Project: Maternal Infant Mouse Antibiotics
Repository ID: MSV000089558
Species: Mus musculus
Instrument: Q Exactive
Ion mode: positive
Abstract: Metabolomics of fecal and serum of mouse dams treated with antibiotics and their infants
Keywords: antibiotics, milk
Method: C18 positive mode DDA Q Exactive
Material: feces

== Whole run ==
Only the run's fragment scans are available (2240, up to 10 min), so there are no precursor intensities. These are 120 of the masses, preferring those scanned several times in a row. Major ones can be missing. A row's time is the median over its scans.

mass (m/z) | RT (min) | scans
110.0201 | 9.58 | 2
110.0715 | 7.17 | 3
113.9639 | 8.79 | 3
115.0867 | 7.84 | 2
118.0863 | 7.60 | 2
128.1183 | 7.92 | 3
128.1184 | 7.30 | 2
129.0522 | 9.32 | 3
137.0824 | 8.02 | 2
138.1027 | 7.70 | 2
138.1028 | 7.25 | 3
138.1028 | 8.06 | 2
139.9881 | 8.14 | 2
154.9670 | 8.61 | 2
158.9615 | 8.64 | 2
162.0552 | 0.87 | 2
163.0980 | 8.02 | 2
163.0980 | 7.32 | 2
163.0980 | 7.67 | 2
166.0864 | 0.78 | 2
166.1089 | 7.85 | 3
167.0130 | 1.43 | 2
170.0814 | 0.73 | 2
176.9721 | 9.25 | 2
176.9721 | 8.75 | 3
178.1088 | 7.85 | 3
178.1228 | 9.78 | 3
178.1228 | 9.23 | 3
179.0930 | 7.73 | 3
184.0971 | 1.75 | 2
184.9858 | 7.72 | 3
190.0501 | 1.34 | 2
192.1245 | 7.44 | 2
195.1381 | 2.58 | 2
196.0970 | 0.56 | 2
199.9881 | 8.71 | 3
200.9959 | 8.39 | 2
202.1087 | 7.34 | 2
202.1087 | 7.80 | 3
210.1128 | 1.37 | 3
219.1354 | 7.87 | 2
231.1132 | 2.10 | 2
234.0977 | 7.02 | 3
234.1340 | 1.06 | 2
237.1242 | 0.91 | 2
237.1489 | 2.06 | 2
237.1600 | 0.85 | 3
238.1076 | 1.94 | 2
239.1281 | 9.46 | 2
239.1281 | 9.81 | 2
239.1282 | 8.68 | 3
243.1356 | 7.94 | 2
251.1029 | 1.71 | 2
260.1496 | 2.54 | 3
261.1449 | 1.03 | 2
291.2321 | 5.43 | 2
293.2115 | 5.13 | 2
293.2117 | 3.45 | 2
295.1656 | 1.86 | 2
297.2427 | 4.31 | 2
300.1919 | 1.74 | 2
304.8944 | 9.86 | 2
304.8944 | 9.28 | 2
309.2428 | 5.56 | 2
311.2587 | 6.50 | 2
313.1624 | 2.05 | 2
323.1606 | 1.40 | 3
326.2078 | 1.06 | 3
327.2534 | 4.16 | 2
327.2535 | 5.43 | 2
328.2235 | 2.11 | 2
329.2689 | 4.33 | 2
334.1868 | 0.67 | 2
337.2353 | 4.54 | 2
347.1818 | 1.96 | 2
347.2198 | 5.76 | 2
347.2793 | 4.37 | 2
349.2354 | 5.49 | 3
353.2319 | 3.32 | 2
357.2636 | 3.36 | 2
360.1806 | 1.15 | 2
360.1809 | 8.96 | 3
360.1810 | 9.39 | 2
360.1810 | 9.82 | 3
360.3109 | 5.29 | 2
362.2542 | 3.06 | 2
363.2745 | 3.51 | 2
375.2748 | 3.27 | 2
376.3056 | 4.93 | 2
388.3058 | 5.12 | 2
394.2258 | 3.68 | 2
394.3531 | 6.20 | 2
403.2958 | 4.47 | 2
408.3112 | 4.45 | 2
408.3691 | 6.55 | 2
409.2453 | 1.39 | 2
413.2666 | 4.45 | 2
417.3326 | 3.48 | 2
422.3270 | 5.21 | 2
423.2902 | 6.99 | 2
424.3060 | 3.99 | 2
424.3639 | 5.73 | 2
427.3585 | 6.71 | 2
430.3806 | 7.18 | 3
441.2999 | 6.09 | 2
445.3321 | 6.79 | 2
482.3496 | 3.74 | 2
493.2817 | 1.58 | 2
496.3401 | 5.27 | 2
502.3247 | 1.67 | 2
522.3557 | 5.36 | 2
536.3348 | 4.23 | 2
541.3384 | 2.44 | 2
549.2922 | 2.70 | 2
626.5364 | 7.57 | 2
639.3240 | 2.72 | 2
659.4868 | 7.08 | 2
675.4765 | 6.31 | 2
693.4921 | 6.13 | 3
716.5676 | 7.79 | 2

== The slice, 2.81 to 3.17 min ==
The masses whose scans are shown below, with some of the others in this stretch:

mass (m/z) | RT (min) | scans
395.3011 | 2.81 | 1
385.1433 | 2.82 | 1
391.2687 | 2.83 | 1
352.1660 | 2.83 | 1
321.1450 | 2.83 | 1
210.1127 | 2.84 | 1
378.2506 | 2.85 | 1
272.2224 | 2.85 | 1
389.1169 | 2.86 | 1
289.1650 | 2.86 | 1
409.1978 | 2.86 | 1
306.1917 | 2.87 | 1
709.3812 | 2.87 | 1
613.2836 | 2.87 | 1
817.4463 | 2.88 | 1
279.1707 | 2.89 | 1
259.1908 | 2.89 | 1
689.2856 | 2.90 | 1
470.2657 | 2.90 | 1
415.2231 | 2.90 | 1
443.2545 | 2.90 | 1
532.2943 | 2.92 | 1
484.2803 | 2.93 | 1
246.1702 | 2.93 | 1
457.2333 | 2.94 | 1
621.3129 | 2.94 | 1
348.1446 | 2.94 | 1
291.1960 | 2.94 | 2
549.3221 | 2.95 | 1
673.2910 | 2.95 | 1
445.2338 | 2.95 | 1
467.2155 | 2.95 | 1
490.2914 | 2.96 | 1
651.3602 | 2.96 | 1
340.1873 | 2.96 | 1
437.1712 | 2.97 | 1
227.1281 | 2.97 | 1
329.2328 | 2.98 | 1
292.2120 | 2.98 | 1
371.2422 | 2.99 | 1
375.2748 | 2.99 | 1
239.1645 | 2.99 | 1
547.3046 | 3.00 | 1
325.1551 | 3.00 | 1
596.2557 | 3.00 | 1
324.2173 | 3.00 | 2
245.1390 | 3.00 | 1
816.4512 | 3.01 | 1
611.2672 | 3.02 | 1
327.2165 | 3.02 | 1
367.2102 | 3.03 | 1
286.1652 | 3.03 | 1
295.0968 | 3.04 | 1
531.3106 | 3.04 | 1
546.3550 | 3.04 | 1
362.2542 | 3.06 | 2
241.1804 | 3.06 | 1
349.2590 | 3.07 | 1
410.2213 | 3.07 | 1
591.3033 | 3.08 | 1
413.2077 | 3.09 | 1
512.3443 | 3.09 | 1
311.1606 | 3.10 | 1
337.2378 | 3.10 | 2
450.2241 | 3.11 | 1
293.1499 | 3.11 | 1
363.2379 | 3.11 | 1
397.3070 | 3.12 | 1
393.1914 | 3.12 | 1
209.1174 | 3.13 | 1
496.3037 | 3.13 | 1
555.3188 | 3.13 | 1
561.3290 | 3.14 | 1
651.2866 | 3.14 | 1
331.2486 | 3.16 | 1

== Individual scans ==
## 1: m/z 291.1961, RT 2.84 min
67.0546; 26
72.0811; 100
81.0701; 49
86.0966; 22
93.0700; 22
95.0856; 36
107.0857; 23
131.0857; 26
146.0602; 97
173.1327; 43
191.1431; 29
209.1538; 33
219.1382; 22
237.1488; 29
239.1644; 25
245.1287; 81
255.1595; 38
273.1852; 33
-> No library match. No formula scored well. Neutral losses: H2O to 273.1852. Fragments with one fitting formula: 173.1327 C13H17+, 131.0857 C10H11+, 107.0857 C8H11+, 95.0856 C7H11+, 93.0700 C7H9+, 86.0966 C5H12N+, 81.0701 C6H9+, 72.0811 C4H10N+, 67.0546 C5H7+. Commonly read as 86.0966 (leucine or isoleucine immonium), though other structures fit.

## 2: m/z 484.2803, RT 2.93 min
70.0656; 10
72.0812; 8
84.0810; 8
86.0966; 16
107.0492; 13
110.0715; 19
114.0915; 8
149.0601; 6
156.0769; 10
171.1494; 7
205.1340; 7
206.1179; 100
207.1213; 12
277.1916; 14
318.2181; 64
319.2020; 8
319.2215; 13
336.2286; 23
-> [M+H]+ of C27H37N3O5; best candidate, uncertain: CC(=O)NCCCCN(CCCNC(=O)CCc1ccc(O)cc1)C(=O)CCc1ccc(O)cc1. A better scan would help confirm this. (p = 0.60).
Annotated peaks: 70.0656: C4H8N+; 72.0812: C4H10N+; 84.0810: C5H10N+; 86.0966: C5H12N+; 107.0492: C7H7O+; 110.0715: C5H8N3+; 114.0915: C6H12NO+; 149.0601: C9H9O2+; 156.0769: C6H10N3O2+; 171.1494: C9H19N2O+; 205.1340: C12H17N2O+; 206.1179: C12H16NO2+; 277.1916: C16H25N2O2+; 318.2181: C18H28N3O2+ (C9H10O3 lost); 319.2020: C18H27N2O3+ (C9H11NO2 lost); 336.2286: C18H30N3O3+ (C9H8O2 lost)
Structure candidates for C27H37N3O5 [M+H]+, most likely first: CC(=O)NCCCCN(CCCNC(=O)CCc1ccc(O)cc1)C(=O)CCc1ccc(O)cc1, p=0.60; something else, p=0.40

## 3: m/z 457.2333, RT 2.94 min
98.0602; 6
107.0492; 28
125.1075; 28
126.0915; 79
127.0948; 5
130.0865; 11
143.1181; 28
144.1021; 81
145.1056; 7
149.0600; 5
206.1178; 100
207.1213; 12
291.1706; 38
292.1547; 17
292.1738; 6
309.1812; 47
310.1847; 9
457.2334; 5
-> Ion formula probably C25H33N2O6+. (p = 0.50).
Annotated peaks: 98.0602: C5H8NO+; 107.0492: C7H7O+; 125.1075: C7H13N2+; 126.0915: C7H12NO+; 130.0865: C6H12NO2+; 143.1181: C7H15N2O+; 144.1021: C7H14NO2+; 149.0600: C9H9O2+; 206.1178: C12H16NO2+; 291.1706: C16H23N2O3+ (C9H10O3 lost); 292.1547: C16H22NO4+ (C9H11NO2 lost); 309.1812: C16H25N2O4+ (C9H8O2 lost); 457.2334: C25H33N2O6+ precursor
Structure candidates for C25H32N2O6 [M+H]+, most likely first: O=C(O)CCCN(CCCNC(=O)CCc1ccc(O)cc1)C(=O)CCc1ccc(O)cc1 (in silico), p=0.12; something else, p=0.88

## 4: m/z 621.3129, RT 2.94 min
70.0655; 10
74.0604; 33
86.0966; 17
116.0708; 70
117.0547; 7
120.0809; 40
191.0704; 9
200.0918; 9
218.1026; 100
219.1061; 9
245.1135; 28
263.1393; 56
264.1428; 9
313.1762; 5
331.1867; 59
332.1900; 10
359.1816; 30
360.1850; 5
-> Ion C30H45N4O10+, likely [M+H]+ of C30H44N4O10; structure open. (p = 0.82).
Annotated peaks: 70.0655: C4H8N+; 74.0604: C3H8NO+; 86.0966: C5H12N+; 116.0708: C5H10NO2+; 117.0547: C5H9O3+; 120.0809: C8H10N+; 191.0704: C11H11O3+; 200.0918: C9H14NO4+; 218.1026: C9H16NO5+; 245.1135: C10H17N2O5+; 263.1393: C14H19N2O3+; 313.1762: C15H25N2O5+; 331.1867: C15H27N2O6+; 359.1816: C16H27N2O7+

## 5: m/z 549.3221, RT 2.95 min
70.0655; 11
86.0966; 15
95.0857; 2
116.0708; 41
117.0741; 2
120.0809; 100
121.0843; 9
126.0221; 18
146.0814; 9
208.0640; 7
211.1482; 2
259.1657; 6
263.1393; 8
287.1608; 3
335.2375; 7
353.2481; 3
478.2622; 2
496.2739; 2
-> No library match. No formula scored well. Fragments with one fitting formula: 146.0814 C6H12NO3+, 120.0809 C8H10N+, 116.0708 C5H10NO2+, 86.0966 C5H12N+, 70.0655 C4H8N+. Commonly read as 120.0809 (phenylalanine immonium), 86.0966 (leucine or isoleucine immonium), though other structures fit.

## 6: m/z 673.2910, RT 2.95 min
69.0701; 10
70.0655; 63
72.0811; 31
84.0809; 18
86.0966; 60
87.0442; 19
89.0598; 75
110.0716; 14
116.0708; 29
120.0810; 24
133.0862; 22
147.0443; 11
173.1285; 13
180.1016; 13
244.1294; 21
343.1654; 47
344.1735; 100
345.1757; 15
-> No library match. No formula scored well. Fragments with one fitting formula: 173.1285 C8H17N2O2+, 120.0810 C8H10N+, 116.0708 C5H10NO2+, 110.0716 C5H8N3+, 89.0598 C4H9O2+, 87.0442 C4H7O2+, 86.0966 C5H12N+, 84.0809 C5H10N+, 72.0811 C4H10N+, 70.0655 C4H8N+, 69.0701 C5H9+. Commonly read as 120.0810 (phenylalanine immonium), 89.0598 (polyethylene glycol unit), 86.0966 (leucine or isoleucine immonium), though other structures fit.

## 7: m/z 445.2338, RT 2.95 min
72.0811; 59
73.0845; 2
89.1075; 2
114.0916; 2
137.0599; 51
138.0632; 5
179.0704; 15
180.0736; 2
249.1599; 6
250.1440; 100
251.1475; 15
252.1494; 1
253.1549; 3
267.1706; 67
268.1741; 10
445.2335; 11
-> [M+H]+ of C24H32N2O6; best candidate, uncertain: JBIR-94, COc1cc(CCC(=O)NCCCCNC(=O)CCc2ccc(O)c(OC)c2)ccc1O. (p = 0.70).
Annotated peaks: 72.0811: C4H10N+; 137.0599: C8H9O2+; 179.0704: C10H11O3+; 249.1599: C14H21N2O2+ (C10H12O4 lost); 250.1440: C14H20NO3+ (C10H13NO3 lost); 267.1706: C14H23N2O3+ (C10H10O3 lost); 445.2335: C24H33N2O6+ precursor
Structure candidates for C24H32N2O6 [M+H]+, most likely first: JBIR-94, COc1cc(CCC(=O)NCCCCNC(=O)CCc2ccc(O)c(OC)c2)ccc1O, p=0.70; something else, p=0.30

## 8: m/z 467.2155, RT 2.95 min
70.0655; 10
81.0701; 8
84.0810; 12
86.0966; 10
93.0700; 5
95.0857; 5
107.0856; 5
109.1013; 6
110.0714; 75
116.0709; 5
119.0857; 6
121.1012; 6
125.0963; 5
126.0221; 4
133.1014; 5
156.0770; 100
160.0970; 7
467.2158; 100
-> Comes out with scan 7, and the two masses fit one molecule, C24H32N2O6, as [M+H]+ there and [M+Na]+ here. The ion is then C24H32N2NaO6+.

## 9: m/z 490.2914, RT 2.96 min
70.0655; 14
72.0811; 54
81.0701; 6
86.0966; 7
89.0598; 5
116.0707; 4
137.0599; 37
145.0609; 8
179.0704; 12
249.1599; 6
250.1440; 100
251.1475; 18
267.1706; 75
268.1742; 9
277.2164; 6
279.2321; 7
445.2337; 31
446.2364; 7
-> Ion formula probably C26H40N3O6+. (p = 0.54).
Annotated peaks: 70.0655: C4H8N+; 72.0811: C4H10N+; 81.0701: C6H9+; 86.0966: C5H12N+; 137.0599: C8H9O2+; 145.0609: C5H9N2O3+; 179.0704: C10H11O3+; 249.1599: C14H21N2O2+; 250.1440: C14H20NO3+; 267.1706: C14H23N2O3+; 277.2164: C18H29O2+; 279.2321: C18H31O2+; 445.2337: C24H33N2O6+ (C2H7N lost)

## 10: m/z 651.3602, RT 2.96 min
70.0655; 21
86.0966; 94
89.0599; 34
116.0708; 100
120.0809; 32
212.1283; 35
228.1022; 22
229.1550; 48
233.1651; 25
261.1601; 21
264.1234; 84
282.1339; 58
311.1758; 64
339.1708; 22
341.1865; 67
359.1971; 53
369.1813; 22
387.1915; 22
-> Ion C32H51N4O10+, likely [M+H]+ of C32H50N4O10; structure open. (p = 0.84).
Annotated peaks: 70.0655: C4H8N+; 86.0966: C5H12N+; 89.0599: C4H9O2+; 116.0708: C5H10NO2+; 120.0809: C8H10N+; 212.1283: C11H18NO3+; 228.1022: C14H14NO2+; 229.1550: C11H21N2O3+; 233.1651: C14H21N2O+; 261.1601: C15H21N2O2+; 264.1234: C14H18NO4+; 282.1339: C14H20NO5+; 311.1758: C19H23N2O2+; 339.1708: C20H23N2O3+; 341.1865: C20H25N2O3+; 359.1971: C20H27N2O4+; 369.1813: C21H25N2O4+; 387.1915: C21H27N2O5+

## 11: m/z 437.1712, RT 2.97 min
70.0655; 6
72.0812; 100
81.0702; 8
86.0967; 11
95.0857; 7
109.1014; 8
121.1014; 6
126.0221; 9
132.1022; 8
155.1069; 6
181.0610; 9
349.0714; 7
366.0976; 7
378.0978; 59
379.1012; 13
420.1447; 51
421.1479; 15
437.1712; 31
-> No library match. Tentative formulas, best first: C24H25N2O6+ 0.82; C16H29N4O8S+ 0.12. If C24H25N2O6+: peaks explained: 420.1447 C24H22NO6+, 378.0978 C21H16NO6+, 366.0976 C20H16NO6+, 349.0714 C20H13O6+, 181.0610 C8H9N2O3+, 155.1069 C9H15O2+, 132.1022 C6H14NO2+, 109.1014 C8H13+, 95.0857 C7H11+, 86.0967 C5H12N+, 81.0702 C6H9+, 72.0812 C4H10N+, 70.0655 C4H8N+. Neutral losses: NH3 to 420.1447, C3H9N to 378.0978.

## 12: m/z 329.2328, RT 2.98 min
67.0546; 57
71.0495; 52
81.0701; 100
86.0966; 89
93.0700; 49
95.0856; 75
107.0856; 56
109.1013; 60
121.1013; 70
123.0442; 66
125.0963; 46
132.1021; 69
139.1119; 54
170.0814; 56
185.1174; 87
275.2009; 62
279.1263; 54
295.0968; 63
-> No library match. No formula scored well. Neutral losses: 3 H2O to 275.2009. Fragments with one fitting formula: 139.1119 C9H15O+, 125.0963 C8H13O+, 123.0442 C7H7O2+, 109.1013 C8H13+, 107.0856 C8H11+, 95.0856 C7H11+, 93.0700 C7H9+, 86.0966 C5H12N+, 81.0701 C6H9+, 71.0495 C4H7O+, 67.0546 C5H7+. Commonly read as 86.0966 (leucine or isoleucine immonium), though other structures fit.

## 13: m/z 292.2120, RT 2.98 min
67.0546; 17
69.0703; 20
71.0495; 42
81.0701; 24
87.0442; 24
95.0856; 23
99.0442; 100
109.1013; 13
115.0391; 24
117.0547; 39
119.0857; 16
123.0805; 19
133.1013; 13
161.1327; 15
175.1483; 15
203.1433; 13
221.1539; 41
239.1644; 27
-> A weak lead: FA 14:1;O3, C14H26O5, [M+NH4]+. (p = 0.71).
Annotated peaks: 67.0546: C5H7+; 69.0703: C5H9+; 71.0495: C4H7O+; 81.0701: C6H9+; 87.0442: C4H7O2+; 95.0856: C7H11+; 99.0442: C5H7O2+; 109.1013: C8H13+; 115.0391: C5H7O3+; 117.0547: C5H9O3+ (C9H21NO2 lost); 119.0857: C9H11+; 123.0805: C8H11O+; 161.1327: C12H17+; 175.1483: C13H19+; 203.1433: C14H19O+; 221.1539: C14H21O2+; 239.1644: C14H23O3+ (2 H2O + NH3 lost)

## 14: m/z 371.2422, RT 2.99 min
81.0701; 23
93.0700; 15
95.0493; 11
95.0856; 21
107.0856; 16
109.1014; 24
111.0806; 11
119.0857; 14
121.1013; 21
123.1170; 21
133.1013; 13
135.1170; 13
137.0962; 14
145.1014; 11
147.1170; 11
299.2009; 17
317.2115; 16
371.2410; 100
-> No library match. No formula scored well. Neutral losses: 3 H2O to 317.2115. Fragments with one fitting formula: 147.1170 C11H15+, 145.1014 C11H13+, 137.0962 C9H13O+, 123.1170 C9H15+, 119.0857 C9H11+, 111.0806 C7H11O+, 109.1014 C8H13+, 107.0856 C8H11+, 95.0856 C7H11+, 95.0493 C6H7O+, 93.0700 C7H9+, 81.0701 C6H9+.

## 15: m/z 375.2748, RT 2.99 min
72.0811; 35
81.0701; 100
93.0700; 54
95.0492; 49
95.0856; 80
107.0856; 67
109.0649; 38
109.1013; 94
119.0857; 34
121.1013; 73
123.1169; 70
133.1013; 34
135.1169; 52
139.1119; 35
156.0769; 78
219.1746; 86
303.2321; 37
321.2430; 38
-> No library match. No formula scored well. Neutral losses: 3 H2O to 321.2430. Fragments with one fitting formula: 156.0769 C6H10N3O2+, 139.1119 C9H15O+, 123.1169 C9H15+, 119.0857 C9H11+, 109.1013 C8H13+, 109.0649 C7H9O+, 107.0856 C8H11+, 95.0856 C7H11+, 95.0492 C6H7O+, 93.0700 C7H9+, 81.0701 C6H9+, 72.0811 C4H10N+.

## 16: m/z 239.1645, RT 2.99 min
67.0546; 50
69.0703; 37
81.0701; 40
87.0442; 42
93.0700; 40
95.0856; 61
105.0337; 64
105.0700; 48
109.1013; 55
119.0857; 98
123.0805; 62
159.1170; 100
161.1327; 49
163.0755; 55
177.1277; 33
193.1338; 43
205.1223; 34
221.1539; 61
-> Elutes with scan 13, and the two masses fit one molecule, C14H26O5, as [M+NH4]+ there and [M+H-2H2O]+ here. So this ion is probably C14H23O3+.
Annotated peaks: 67.0546: C5H7+ (C9H16O3 lost); 69.0703: C5H9+ (C9H14O3 lost); 81.0701: C6H9+ (C8H14O3 lost); 87.0442: C4H7O2+ (C10H16O lost); 93.0700: C7H9+ (C7H14O3 lost); 95.0856: C7H11+ (C7H12O3 lost); 105.0337: C7H5O+; 105.0700: C8H9+ (C6H14O3 lost); 109.1013: C8H13+ (C6H10O3 lost); 119.0857: C9H11+ (C5H12O3 lost); 123.0805: C8H11O+ (C6H12O2 lost); 159.1170: C12H15+; 161.1327: C12H17+ (C2H6O3 lost); 177.1277: C12H17O+ (C2H6O2 lost); 205.1223: C13H17O2+; 221.1539: C14H21O2+ (H2O lost)

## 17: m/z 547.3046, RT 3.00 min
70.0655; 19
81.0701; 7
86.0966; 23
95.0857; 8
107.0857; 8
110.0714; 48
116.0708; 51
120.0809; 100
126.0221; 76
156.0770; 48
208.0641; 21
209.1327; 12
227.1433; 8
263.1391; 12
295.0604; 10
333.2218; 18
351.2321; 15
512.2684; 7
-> Ion formula probably C26H47N2O8S+. (p = 0.54).
Annotated peaks: 70.0655: C4H8N+; 81.0701: C6H9+; 86.0966: C5H12N+; 95.0857: C7H11+; 107.0857: C8H11+; 116.0708: C5H10NO2+; 120.0809: C8H10N+; 126.0221: C2H8NO3S+; 208.0641: C7H14NO4S+; 227.1433: C16H19O+; 263.1391: C14H19N2O3+; 512.2684: C26H42NO7S+ (H2O + NH3 lost)
Structure candidates for C26H43NO8S [M+NH4]+, most likely first: CC(C=CC(=O)NCCS(=O)(=O)O)C1CCC2C3C(O)C(O)C4CC(O)CCC4(C)C3CC(O)C12C, p=0.14; something else, p=0.86

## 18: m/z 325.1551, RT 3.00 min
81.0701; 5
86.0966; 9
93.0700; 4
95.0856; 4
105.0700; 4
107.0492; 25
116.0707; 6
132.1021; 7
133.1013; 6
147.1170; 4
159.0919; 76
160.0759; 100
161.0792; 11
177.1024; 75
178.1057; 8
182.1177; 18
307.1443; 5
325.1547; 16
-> [M+H]+ of C19H20N2O3; best candidate, uncertain: O=C(CCc1ccc(O)cc1)NCCc1c[nH]c2ccc(O)cc12. (p = 0.56).
Annotated peaks: 81.0701: C6H9+; 86.0966: C5H12N+; 107.0492: C7H7O+; 116.0707: C5H10NO2+; 132.1021: C6H14NO2+ (C13H7NO lost); 159.0919: C10H11N2+ (C9H10O3 lost); 160.0759: C10H10NO+ (C9H11NO2 lost); 177.1024: C10H13N2O+ (C9H8O2 lost); 182.1177: C10H16NO2+ (C9H5NO lost); 307.1443: C19H19N2O2+ (H2O lost); 325.1547: C19H21N2O3+ precursor
Structure candidates for C19H20N2O3 [M+H]+, most likely first: O=C(CCc1ccc(O)cc1)NCCc1c[nH]c2ccc(O)cc12, p=0.56; something else, p=0.44

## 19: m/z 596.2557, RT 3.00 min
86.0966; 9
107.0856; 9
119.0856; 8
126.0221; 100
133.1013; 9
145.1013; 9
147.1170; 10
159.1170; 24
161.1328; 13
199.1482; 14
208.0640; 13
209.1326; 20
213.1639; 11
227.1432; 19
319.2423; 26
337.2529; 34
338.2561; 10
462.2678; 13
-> Ion C26H46NO10S2+, likely [M+H]+ of C26H45NO10S2; structure open. (p = 0.97). Likely class: Steroids and steroid derivatives.
Annotated peaks: 86.0966: C5H12N+; 107.0856: C8H11+; 119.0856: C9H11+; 126.0221: C2H8NO3S+; 145.1013: C11H13+; 147.1170: C11H15+; 159.1170: C12H15+; 161.1328: C12H17+; 199.1482: C15H19+; 208.0640: C7H14NO4S+; 209.1326: C16H17+; 213.1639: C16H21+; 227.1432: C16H19O+; 319.2423: C24H31+; 337.2529: C24H33O+
Structure candidates for C26H45NO10S2 [M+H]+, most likely first: CC(CCC(=O)NCCS(=O)(=O)O)C1CCC2C3C(OS(=O)(=O)O)CC4CC(O)CCC4(C)C3CC(O)C12C, p=0.10; 3-Sulfocholyltaurine, CC(CCC(=O)NCCS(=O)(=O)O)C1CCC2C3C(O)CC4CC(OS(=O)(=O)O)CCC4(C)C3CC(O)C12C, p=0.07; something else, p=0.83

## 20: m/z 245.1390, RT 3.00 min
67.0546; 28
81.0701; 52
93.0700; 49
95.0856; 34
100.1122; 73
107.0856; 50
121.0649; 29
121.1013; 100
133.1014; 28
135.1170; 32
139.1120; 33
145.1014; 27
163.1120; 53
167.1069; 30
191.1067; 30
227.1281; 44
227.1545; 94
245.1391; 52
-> Ion C12H21O5+, likely [M+H]+ of C12H20O5; structure open. A better scan would help confirm this. (p = 0.82).
Annotated peaks: 67.0546: C5H7+ (C7H14O5 lost); 81.0701: C6H9+ (C6H12O5 lost); 93.0700: C7H9+ (C5H12O5 lost); 95.0856: C7H11+ (C5H10O5 lost); 107.0856: C8H11+ (C4H10O5 lost); 121.0649: C8H9O+; 139.1120: C9H15O+ (C3H6O4 lost); 145.1014: C11H13+; 163.1120: C11H15O+; 167.1069: C10H15O2+ (C2H6O3 lost); 191.1067: C12H15O2+ (3 H2O lost); 227.1281: C12H19O4+ (H2O lost); 245.1391: C12H21O5+ precursor

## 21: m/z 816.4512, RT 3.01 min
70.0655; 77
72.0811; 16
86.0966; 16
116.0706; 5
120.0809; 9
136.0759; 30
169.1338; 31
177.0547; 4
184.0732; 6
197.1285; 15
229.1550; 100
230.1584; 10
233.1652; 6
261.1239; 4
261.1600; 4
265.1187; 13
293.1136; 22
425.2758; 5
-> The ion is C40H62N7O11+. (p = 0.91).
Annotated peaks: 70.0655: C4H8N+; 72.0811: C4H10N+; 86.0966: C5H12N+; 116.0706: C5H10NO2+; 120.0809: C8H10N+; 136.0759: C8H10NO+; 169.1338: C9H17N2O+; 197.1285: C10H17N2O2+; 229.1550: C11H21N2O3+; 233.1652: C14H21N2O+; 265.1187: C13H17N2O4+; 293.1136: C14H17N2O5+

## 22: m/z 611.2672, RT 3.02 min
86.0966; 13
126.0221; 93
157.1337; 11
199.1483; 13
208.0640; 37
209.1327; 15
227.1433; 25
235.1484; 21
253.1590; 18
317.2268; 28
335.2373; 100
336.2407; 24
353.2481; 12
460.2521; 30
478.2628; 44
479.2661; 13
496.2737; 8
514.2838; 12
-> Ion C26H47N2O10S2+, likely [M+NH4]+ of C26H43NO10S2; structure open. (p = 0.83).
Annotated peaks: 86.0966: C5H12N+; 126.0221: C2H8NO3S+; 157.1337: C8H17N2O+; 199.1483: C15H19+; 208.0640: C7H14NO4S+; 227.1433: C16H19O+; 514.2838: C26H44NO7S+ (H3NO3S lost)

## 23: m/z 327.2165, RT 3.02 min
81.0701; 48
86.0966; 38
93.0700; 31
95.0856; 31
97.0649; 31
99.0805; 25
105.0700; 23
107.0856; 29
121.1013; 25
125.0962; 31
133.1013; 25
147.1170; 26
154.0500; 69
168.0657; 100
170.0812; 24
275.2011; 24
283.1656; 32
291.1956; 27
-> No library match. No formula scored well. Neutral losses: 2 H2O to 291.1956. Fragments with one fitting formula: 147.1170 C11H15+, 125.0962 C8H13O+, 107.0856 C8H11+, 105.0700 C8H9+, 99.0805 C6H11O+, 97.0649 C6H9O+, 95.0856 C7H11+, 93.0700 C7H9+, 86.0966 C5H12N+, 81.0701 C6H9+. Commonly read as 86.0966 (leucine or isoleucine immonium), though other structures fit.

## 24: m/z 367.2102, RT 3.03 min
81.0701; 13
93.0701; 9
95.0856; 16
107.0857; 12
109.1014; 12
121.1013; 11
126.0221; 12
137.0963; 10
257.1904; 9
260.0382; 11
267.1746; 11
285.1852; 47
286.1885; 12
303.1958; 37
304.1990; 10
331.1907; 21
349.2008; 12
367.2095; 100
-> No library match. No formula scored well. Neutral losses: H2O to 349.2008. Fragments with one fitting formula: 137.0963 C9H13O+, 109.1014 C8H13+, 107.0857 C8H11+, 95.0856 C7H11+, 93.0701 C7H9+, 81.0701 C6H9+.

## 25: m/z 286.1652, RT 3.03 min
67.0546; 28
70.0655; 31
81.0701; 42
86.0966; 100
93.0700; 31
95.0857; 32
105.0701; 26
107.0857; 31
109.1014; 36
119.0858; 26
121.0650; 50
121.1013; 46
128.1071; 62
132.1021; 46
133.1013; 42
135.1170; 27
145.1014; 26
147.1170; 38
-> The ion is C14H24NO5+. (p = 0.97).
Annotated peaks: 67.0546: C5H7+; 70.0655: C4H8N+; 81.0701: C6H9+; 86.0966: C5H12N+; 93.0700: C7H9+ (C7H15NO5 lost); 95.0857: C7H11+ (C7H13NO5 lost); 105.0701: C8H9+ (C6H15NO5 lost); 107.0857: C8H11+ (C6H13NO5 lost); 109.1014: C8H13+ (C6H11NO5 lost); 119.0858: C9H11+ (C5H13NO5 lost); 121.0650: C8H9O+ (C6H15NO4 lost); 128.1071: C7H14NO+ (C7H10O4 lost); 132.1021: C6H14NO2+ (C8H10O3 lost); 145.1014: C11H13+; 147.1170: C11H15+ (C3H9NO5 lost)

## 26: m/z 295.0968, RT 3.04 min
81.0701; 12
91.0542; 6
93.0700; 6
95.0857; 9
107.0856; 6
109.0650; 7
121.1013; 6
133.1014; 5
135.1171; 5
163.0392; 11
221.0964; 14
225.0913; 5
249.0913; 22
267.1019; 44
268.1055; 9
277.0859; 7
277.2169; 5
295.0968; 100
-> The ion is C18H15O4+. (p = 0.99).
Annotated peaks: 81.0701: C6H9+; 91.0542: C7H7+; 93.0700: C7H9+; 109.0650: C7H9O+ (C11H6O3 lost); 163.0392: C9H7O3+ (C9H8O lost); 221.0964: C16H13O+ (C2H2O3 lost); 225.0913: C15H13O2+ (C3H2O2 lost); 249.0913: C17H13O2+ (CH2O2 lost); 267.1019: C17H15O3+ (CO lost); 277.0859: C18H13O3+ (H2O lost); 295.0968: C18H15O4+ precursor

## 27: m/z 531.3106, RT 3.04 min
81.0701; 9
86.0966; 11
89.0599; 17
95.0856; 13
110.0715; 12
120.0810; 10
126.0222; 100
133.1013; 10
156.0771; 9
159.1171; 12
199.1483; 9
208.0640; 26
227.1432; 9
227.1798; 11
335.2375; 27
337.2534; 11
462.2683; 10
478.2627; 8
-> Ion C26H47N2O7S+, likely [M+NH4]+ of C26H43NO7S; structure open. (p = 0.90). Likely class: Steroids and steroid derivatives. A better scan would help confirm this.
Annotated peaks: 81.0701: C6H9+; 86.0966: C5H12N+; 95.0856: C7H11+; 120.0810: C8H10N+; 126.0222: C2H8NO3S+; 159.1171: C12H15+; 199.1483: C15H19+; 208.0640: C7H14NO4S+; 227.1432: C16H19O+; 227.1798: C17H23+; 478.2627: C26H40NO5S+ (2 H2O + NH3 lost)
Structure candidates for C26H43NO7S [M+NH4]+, most likely first: 7-oxo-taurodeoxycholate, CC(CCC(=O)NCCS(=O)(=O)O)C1CCC2C3C(=O)CC4CC(O)CCC4(C)C3CC(O)C12C, p=0.15; CC(CCC(=O)NCCS(=O)(=O)O)C1CCC2C3C(=O)C(O)C4CC(O)CCC4(C)C3CCC12C (in silico), p=0.08; something else, p=0.77

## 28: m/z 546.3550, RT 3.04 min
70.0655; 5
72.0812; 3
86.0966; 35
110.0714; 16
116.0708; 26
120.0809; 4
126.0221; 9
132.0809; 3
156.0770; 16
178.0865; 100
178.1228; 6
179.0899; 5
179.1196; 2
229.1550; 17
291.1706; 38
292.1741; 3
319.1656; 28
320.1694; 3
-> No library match. Tentative formulas, best first: C30H48N3O6+ 0.13. Fragments with one fitting formula: 156.0770 C6H10N3O2+, 116.0708 C5H10NO2+, 110.0714 C5H8N3+, 86.0966 C5H12N+, 70.0655 C4H8N+. Commonly read as 110.0714 (histidine immonium), 86.0966 (leucine or isoleucine immonium), though other structures fit.

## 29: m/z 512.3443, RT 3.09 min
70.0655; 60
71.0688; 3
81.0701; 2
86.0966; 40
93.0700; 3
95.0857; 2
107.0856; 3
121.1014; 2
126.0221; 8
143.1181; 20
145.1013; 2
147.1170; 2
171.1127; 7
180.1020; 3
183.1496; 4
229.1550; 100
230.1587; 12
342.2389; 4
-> Ion C25H46N5O6+, likely [M+H]+ of C25H45N5O6; structure open. (p = 0.97).
Annotated peaks: 70.0655: C4H8N+; 86.0966: C5H12N+; 143.1181: C7H15N2O+; 171.1127: C8H15N2O2+; 229.1550: C11H21N2O3+

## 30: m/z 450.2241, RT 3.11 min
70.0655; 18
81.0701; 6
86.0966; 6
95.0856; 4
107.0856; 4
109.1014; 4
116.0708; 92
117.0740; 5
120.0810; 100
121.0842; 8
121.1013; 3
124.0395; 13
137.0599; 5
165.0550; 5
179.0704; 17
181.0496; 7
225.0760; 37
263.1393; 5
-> Ion C22H32N3O7+, likely [M+H]+ of C22H31N3O7; structure open. (p = 0.93).
Annotated peaks: 70.0655: C4H8N+; 81.0701: C6H9+; 86.0966: C5H12N+; 95.0856: C7H11+; 109.1014: C8H13+; 116.0708: C5H10NO2+; 120.0810: C8H10N+; 124.0395: C6H6NO2+; 137.0599: C8H9O2+; 165.0550: C9H9O3+; 179.0704: C10H11O3+; 181.0496: C9H9O4+; 225.0760: C11H13O5+; 263.1393: C14H19N2O3+ (C8H13NO4 lost)

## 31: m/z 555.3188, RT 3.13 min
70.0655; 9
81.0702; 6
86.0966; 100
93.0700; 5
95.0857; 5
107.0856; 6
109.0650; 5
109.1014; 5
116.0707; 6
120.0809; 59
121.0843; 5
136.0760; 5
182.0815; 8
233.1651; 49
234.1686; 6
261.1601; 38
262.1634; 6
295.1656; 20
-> The ion is C30H43N4O6+. (p = 1.00).
Annotated peaks: 70.0655: C4H8N+; 81.0702: C6H9+; 86.0966: C5H12N+; 93.0700: C7H9+; 95.0857: C7H11+; 107.0856: C8H11+; 109.0650: C7H9O+; 109.1014: C8H13+; 116.0707: C5H10NO2+; 120.0809: C8H10N+; 136.0760: C8H10NO+; 182.0815: C9H12NO3+; 233.1651: C14H21N2O+; 261.1601: C15H21N2O2+; 295.1656: C15H23N2O4+

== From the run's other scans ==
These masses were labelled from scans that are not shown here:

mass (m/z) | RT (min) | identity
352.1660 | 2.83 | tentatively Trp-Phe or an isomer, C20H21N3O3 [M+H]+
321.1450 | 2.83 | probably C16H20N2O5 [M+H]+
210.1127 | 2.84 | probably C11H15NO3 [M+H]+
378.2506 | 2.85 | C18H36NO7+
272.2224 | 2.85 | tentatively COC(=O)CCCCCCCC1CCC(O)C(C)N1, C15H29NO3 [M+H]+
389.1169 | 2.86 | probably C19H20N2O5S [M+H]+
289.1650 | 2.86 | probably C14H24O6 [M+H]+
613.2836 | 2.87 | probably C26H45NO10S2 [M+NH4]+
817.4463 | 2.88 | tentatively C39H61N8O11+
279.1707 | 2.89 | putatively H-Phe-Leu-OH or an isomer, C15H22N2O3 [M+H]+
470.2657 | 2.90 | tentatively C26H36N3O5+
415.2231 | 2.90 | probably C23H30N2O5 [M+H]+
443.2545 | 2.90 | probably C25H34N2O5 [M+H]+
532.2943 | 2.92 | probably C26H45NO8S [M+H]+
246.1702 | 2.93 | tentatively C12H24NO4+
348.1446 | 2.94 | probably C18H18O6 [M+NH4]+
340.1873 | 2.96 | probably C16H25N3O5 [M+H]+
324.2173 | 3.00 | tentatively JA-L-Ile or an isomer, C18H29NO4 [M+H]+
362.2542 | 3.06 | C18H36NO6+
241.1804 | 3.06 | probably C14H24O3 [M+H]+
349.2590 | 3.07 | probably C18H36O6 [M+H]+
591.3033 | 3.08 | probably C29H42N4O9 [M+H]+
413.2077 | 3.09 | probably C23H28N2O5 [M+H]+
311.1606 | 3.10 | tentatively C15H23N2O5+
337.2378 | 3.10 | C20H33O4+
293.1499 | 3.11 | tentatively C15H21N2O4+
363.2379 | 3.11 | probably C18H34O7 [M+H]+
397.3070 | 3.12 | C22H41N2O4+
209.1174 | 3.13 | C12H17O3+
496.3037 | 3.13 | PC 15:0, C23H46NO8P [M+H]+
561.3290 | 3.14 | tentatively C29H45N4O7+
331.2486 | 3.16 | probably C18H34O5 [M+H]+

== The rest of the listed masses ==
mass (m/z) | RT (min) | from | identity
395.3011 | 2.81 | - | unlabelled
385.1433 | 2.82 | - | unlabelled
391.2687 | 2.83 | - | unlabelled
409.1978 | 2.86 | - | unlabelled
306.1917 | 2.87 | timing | probably [M+NH4]+ of the molecule that gives 289.1650 (C14H24O6)
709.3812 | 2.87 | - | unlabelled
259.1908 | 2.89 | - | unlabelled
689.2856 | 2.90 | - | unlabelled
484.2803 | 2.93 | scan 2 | tentatively CC(=O)NCCCCN(CCCNC(=O)CCc1ccc(O)cc1)C(=O)CCc1ccc(O)cc1, C27H37N3O5 [M+H]+
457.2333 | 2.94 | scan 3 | tentatively C25H33N2O6+
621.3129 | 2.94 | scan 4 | probably C30H44N4O10 [M+H]+
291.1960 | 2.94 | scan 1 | unlabelled
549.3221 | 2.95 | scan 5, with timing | probably [M+NH4]+ of the molecule that gives 532.2943 (C26H45NO8S)
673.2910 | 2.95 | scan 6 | unlabelled
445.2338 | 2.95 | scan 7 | tentatively JBIR-94, C24H32N2O6 [M+H]+
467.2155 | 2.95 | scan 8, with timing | probably [M+Na]+ of the molecule that gives 445.2338 (tentatively JBIR-94)
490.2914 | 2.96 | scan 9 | tentatively C26H40N3O6+
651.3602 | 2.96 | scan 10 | probably C32H50N4O10 [M+H]+
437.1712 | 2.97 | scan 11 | unlabelled
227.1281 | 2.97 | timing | probably [M+H-H2O]+ of the molecule that gives 245.1390 (C12H20O5)
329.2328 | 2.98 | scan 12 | unlabelled
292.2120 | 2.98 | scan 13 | tentatively FA 14:1;O3, C14H26O5 [M+NH4]+
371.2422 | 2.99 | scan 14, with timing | probably [M+Na]+ of the molecule that gives 349.2590 (C18H36O6)
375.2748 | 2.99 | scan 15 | unlabelled
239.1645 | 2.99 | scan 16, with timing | probably [M+H-2H2O]+ of the molecule that gives 292.2120 (tentatively FA 14:1;O3)
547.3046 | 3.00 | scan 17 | tentatively C26H47N2O8S+
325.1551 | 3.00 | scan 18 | tentatively O=C(CCc1ccc(O)cc1)NCCc1c[nH]c2ccc(O)cc12, C19H20N2O3 [M+H]+
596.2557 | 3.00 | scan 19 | probably C26H45NO10S2 [M+H]+
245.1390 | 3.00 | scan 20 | probably C12H20O5 [M+H]+
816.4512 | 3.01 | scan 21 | C40H62N7O11+
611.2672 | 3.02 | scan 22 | probably C26H43NO10S2 [M+NH4]+
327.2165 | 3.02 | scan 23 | unlabelled
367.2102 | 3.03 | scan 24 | unlabelled
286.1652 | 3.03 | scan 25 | C14H24NO5+
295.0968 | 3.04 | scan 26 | C18H15O4+
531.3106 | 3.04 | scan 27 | probably C26H43NO7S [M+NH4]+
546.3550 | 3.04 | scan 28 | unlabelled
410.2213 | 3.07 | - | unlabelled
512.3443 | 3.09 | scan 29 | probably C25H45N5O6 [M+H]+
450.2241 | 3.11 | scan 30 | probably C22H31N3O7 [M+H]+
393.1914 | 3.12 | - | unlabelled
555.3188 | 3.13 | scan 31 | C30H43N4O6+
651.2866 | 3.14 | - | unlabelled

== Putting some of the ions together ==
- At 2.86 min, 2 masses probably come from one molecule, C14H24O6: 289.1650 [M+H]+ and 306.1917 [M+NH4]+.
- At 2.92 min, 2 masses probably come from one molecule, C26H45NO8S: 532.2943 [M+H]+ and 549.3221 [M+NH4]+.
- At 2.95 min, 2 masses probably come from one molecule, tentatively JBIR-94 (C24H32N2O6): 445.2338 [M+H]+ and 467.2155 [M+Na]+.
- At 2.98 min, 2 masses probably come from one molecule, tentatively FA 14:1;O3 (C14H26O5): 292.2120 [M+NH4]+ and 239.1645 [M+H-2H2O]+.
- At 3.00 min, 2 masses probably come from one molecule, C12H20O5: 245.1390 [M+H]+ and 227.1281 [M+H-H2O]+.
- At 3.07 min, 2 masses probably come from one molecule, C18H36O6: 349.2590 [M+H]+ and 371.2422 [M+Na]+.